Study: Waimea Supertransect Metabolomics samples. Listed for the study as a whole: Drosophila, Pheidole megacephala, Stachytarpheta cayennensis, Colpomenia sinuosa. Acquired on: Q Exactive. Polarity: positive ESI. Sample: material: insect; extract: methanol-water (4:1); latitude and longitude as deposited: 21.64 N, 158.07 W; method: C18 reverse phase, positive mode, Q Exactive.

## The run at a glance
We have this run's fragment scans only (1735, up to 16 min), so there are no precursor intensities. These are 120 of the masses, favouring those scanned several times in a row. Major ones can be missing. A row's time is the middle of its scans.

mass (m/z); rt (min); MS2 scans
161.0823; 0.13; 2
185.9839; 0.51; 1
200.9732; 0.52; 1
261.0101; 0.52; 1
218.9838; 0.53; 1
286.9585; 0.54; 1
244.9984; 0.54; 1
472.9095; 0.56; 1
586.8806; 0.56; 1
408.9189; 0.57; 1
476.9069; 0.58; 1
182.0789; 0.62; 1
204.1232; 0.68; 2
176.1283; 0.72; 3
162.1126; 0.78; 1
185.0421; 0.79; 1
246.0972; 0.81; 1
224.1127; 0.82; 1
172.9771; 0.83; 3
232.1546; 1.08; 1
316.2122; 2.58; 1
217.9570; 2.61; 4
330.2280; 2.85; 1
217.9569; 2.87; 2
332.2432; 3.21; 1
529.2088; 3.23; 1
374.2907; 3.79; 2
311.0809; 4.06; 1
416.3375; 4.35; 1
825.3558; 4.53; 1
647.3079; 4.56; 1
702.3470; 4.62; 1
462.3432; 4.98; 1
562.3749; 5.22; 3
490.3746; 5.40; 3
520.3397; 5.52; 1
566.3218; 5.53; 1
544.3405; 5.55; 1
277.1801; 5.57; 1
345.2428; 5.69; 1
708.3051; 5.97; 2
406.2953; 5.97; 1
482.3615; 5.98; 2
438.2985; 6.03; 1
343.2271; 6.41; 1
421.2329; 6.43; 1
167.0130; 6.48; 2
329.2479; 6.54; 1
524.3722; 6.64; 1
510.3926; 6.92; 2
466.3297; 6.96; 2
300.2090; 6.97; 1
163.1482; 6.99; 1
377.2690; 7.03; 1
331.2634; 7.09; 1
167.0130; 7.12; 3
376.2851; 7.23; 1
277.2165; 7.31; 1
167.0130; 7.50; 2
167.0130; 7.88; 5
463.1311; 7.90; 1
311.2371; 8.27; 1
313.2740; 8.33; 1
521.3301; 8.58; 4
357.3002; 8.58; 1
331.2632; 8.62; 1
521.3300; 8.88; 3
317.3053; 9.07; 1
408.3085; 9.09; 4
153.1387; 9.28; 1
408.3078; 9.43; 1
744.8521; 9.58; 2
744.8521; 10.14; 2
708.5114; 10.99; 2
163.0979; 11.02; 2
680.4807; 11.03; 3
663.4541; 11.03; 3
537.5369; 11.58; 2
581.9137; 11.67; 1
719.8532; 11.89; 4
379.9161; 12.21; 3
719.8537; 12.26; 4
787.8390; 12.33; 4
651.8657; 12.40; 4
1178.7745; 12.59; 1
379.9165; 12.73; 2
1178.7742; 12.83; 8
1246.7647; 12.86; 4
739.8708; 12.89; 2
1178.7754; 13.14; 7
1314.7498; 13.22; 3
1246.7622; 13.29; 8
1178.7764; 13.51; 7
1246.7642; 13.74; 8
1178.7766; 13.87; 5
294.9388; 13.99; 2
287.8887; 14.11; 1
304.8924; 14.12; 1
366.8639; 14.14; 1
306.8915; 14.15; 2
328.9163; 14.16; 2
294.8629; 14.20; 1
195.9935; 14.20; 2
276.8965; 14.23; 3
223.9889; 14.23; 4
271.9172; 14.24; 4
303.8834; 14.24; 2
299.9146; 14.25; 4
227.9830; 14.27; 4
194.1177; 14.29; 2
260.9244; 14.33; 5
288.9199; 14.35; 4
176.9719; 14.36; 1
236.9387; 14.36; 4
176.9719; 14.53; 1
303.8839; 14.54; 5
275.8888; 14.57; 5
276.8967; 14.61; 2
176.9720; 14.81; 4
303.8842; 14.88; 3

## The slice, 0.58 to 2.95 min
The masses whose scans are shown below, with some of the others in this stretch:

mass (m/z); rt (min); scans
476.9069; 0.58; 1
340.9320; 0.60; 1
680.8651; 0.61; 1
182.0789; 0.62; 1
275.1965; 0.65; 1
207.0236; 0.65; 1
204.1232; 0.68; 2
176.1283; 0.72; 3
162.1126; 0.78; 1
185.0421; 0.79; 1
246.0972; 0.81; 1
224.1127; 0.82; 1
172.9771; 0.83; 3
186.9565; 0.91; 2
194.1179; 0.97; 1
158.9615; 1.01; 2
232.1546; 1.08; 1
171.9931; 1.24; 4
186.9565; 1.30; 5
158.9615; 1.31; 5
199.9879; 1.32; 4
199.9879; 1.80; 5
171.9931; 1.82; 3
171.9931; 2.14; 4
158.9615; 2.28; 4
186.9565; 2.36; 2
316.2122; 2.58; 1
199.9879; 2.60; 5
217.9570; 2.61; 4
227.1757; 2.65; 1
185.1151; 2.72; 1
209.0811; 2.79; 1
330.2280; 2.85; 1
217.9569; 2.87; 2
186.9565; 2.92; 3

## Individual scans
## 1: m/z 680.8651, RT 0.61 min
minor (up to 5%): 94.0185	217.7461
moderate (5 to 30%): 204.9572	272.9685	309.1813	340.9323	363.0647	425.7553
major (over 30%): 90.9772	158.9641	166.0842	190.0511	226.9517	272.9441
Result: Reads as inorganic or metal-containing ion.

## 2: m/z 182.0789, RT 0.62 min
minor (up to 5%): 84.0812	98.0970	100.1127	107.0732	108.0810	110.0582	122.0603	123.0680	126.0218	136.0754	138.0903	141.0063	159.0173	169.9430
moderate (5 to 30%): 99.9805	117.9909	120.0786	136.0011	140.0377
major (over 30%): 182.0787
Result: Ion formula probably C7H13NNaO3+. This scan alone may not settle the call.

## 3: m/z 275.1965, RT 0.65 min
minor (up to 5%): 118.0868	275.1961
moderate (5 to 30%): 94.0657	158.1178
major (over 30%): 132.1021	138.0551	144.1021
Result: Ion formula probably C13H27N2O4+.
Fragment ions: 275.1961 = C13H27N2O4+ precursor; 158.1178 = C8H16NO2+; 144.1021 = C7H14NO2+; 138.0551 = C7H8NO2+; 132.1021 = C6H14NO2+; 94.0657 = C6H8N+

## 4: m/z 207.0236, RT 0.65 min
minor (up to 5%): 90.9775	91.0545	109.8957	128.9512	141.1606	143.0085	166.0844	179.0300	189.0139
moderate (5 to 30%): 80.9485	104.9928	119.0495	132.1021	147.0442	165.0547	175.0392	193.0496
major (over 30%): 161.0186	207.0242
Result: Neutral losses: CH2O2 to 161.0186, CH2O2 + H2O to 143.0085.

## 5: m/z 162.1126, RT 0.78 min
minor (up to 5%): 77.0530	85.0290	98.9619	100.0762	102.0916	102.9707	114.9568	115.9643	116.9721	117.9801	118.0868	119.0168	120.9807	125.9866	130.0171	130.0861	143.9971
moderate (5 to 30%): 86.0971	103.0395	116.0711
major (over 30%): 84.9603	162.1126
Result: Composition C7H16NO3+; not identified further.

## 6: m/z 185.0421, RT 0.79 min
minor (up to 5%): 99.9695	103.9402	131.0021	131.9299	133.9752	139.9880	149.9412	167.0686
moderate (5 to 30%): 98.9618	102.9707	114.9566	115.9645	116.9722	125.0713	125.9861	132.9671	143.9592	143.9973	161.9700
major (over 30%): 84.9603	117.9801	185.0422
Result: Reads as inorganic or metal-containing ion. This scan alone may not settle the call.

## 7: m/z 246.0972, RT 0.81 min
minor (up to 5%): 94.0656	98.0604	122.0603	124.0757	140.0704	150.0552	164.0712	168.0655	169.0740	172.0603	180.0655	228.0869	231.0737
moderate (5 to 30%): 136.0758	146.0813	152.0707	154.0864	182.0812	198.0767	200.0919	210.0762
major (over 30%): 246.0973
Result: [M+H]+ of C10H15NO6; best candidate, uncertain: Mycosporine glycine, COC1=C(NCC(=O)O)CC(O)(CO)CC1=O.
Fragment ions: 246.0973 = C10H16NO6+ precursor; 228.0869 = C10H14NO5+ (H2O lost); 210.0762 = C10H12NO4+ (2 H2O lost); 200.0919 = C9H14NO4+ (CH2O2 lost); 198.0767 = C9H12NO4+ (CH4O2 lost); 182.0812 = C9H12NO3+ (CH2O2 + H2O lost); 180.0655 = C9H10NO3+; 172.0603 = C7H10NO4+ (C3H6O2 lost); 169.0740 = C8H11NO3+•; 168.0655 = C8H10NO3+ (C2H6O3 lost); 164.0712 = C9H10NO2+; 154.0864 = C8H12NO2+ (C2H4O4 lost); 152.0707 = C8H10NO2+ (C2H6O4 lost); 150.0552 = C8H8NO2+; 146.0813 = C6H12NO3+; 140.0704 = C7H10NO2+; 136.0758 = C8H10NO+; 124.0757 = C7H10NO+; 122.0603 = C7H8NO+; 98.0604 = C5H8NO+; 94.0656 = C6H8N+
Ranked candidates for C10H15NO6 [M+H]+: Mycosporine glycine, COC1=C(NCC(=O)O)CC(O)(CO)CC1=O (0.53); not listed (0.47)

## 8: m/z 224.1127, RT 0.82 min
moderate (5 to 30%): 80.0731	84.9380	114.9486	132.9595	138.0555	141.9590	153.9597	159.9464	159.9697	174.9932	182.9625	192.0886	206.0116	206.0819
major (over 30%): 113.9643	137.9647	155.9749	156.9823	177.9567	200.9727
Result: Composition C8H18NO6+; not identified further. This scan alone may not settle the call. Some main peaks are unassigned, so the spectrum may be mixed.

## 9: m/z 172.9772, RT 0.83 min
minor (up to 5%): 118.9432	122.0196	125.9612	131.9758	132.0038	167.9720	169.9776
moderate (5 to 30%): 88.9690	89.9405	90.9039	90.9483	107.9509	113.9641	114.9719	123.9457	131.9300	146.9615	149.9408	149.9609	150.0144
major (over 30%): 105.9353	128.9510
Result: Reads as inorganic or metal-containing ion.

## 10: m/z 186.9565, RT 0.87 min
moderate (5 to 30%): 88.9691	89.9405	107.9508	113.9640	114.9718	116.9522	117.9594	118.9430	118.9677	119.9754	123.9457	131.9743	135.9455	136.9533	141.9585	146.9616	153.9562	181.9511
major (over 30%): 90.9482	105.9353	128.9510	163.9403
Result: Reads as inorganic or metal-containing ion.

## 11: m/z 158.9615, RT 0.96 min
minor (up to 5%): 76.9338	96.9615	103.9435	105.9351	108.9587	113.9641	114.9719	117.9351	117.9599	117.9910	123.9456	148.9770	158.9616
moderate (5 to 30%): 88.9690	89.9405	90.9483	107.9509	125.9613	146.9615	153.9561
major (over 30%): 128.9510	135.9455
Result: Reads as salt cluster ion.

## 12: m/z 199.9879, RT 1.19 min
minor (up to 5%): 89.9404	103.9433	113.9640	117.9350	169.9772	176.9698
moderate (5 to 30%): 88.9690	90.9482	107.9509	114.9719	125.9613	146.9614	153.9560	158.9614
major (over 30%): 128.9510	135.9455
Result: Reads as inorganic or metal-containing ion.

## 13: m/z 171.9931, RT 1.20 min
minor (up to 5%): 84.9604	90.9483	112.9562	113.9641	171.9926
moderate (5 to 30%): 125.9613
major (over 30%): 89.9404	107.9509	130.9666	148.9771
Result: Reads as inorganic or metal-containing ion.

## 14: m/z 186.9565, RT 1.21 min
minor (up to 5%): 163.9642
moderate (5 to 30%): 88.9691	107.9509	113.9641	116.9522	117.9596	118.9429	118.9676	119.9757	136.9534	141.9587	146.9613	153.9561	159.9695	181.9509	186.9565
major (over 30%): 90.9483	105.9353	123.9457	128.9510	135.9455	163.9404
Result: Reads as inorganic or metal-containing ion.

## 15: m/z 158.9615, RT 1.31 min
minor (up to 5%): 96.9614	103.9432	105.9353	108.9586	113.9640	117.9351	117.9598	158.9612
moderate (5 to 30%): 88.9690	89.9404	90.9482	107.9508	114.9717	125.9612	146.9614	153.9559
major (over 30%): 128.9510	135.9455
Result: Reads as salt cluster ion.

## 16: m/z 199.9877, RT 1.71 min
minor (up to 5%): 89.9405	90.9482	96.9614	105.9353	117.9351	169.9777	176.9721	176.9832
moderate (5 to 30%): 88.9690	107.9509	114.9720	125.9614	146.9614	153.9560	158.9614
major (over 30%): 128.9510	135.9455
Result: Reads as inorganic or metal-containing ion.

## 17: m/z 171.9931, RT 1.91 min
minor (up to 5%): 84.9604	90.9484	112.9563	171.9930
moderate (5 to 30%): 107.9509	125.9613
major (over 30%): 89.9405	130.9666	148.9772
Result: Reads as inorganic or metal-containing ion.

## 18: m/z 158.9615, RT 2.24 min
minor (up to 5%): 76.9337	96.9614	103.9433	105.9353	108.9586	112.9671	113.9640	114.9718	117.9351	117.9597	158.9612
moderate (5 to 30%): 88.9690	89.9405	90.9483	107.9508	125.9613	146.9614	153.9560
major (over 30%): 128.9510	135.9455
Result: Reads as salt cluster ion.

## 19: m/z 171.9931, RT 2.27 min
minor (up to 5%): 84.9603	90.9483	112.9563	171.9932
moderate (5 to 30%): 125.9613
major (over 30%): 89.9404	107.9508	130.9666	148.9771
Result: Reads as inorganic or metal-containing ion.

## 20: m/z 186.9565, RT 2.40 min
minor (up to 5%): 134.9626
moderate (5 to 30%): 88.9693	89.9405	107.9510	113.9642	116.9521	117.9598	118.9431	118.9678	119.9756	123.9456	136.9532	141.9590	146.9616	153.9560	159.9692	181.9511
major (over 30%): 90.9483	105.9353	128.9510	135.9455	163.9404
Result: Reads as inorganic or metal-containing ion.

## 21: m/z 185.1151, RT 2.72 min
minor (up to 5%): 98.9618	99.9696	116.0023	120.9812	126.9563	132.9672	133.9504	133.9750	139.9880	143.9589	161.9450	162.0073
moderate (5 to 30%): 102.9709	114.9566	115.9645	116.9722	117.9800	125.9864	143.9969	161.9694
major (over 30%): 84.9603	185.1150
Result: Reads as inorganic or metal-containing ion.

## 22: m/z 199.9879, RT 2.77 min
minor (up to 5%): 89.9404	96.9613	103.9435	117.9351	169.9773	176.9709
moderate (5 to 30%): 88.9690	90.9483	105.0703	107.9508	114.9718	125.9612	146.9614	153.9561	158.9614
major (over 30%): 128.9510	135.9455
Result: Reads as inorganic or metal-containing ion.

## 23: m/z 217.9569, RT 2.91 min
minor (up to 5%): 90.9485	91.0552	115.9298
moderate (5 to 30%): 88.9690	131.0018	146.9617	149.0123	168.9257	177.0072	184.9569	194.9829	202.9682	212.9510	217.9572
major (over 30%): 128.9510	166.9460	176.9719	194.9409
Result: Reads as inorganic or metal-containing ion.

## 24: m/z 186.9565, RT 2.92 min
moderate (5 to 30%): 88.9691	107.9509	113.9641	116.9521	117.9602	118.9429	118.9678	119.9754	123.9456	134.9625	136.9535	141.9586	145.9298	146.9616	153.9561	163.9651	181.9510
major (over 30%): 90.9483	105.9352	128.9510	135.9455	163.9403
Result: Reads as inorganic or metal-containing ion.

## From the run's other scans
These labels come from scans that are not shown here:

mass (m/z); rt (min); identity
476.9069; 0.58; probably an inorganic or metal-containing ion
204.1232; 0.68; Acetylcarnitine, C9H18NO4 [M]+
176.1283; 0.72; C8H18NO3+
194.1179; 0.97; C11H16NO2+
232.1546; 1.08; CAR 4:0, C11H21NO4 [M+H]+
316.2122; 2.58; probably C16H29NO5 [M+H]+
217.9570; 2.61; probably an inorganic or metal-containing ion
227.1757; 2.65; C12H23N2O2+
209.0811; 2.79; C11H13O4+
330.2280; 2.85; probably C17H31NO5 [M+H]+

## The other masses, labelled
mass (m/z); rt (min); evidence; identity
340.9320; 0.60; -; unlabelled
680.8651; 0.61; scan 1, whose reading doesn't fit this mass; unlabelled
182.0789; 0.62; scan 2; tentatively C7H13NNaO3+
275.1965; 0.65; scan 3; tentatively C13H27N2O4+
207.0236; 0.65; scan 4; unlabelled
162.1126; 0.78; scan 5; probably C7H16NO3+
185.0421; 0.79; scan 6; probably an inorganic or metal-containing ion
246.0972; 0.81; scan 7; tentatively Mycosporine glycine, C10H15NO6 [M+H]+
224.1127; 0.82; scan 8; probably C8H18NO6+ (the spectrum may be mixed)
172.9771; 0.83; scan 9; probably an inorganic or metal-containing ion
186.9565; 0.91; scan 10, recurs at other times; probably an inorganic or metal-containing ion (perhaps background, or a peak's tail)
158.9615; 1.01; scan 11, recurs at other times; probably a salt cluster ion (perhaps background, or a peak's tail)
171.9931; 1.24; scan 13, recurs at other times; probably an inorganic or metal-containing ion (perhaps background, or a peak's tail)
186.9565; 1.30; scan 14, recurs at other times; probably an inorganic or metal-containing ion (perhaps background, or a peak's tail)
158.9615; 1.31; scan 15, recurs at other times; probably a salt cluster ion (perhaps background, or a peak's tail)
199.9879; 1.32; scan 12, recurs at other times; probably an inorganic or metal-containing ion (perhaps background, or a peak's tail)
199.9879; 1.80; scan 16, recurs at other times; probably an inorganic or metal-containing ion (perhaps background, or a peak's tail)
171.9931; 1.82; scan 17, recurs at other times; probably an inorganic or metal-containing ion (perhaps background, or a peak's tail)
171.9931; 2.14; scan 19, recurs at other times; probably an inorganic or metal-containing ion (perhaps background, or a peak's tail)
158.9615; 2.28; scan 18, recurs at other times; probably a salt cluster ion (perhaps background, or a peak's tail)
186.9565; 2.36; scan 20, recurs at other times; probably an inorganic or metal-containing ion (perhaps background, or a peak's tail)
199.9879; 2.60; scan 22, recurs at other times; probably an inorganic or metal-containing ion (perhaps background, or a peak's tail)
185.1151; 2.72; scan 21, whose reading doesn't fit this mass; unlabelled
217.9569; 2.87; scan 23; probably an inorganic or metal-containing ion
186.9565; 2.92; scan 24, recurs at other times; probably an inorganic or metal-containing ion (perhaps background, or a peak's tail)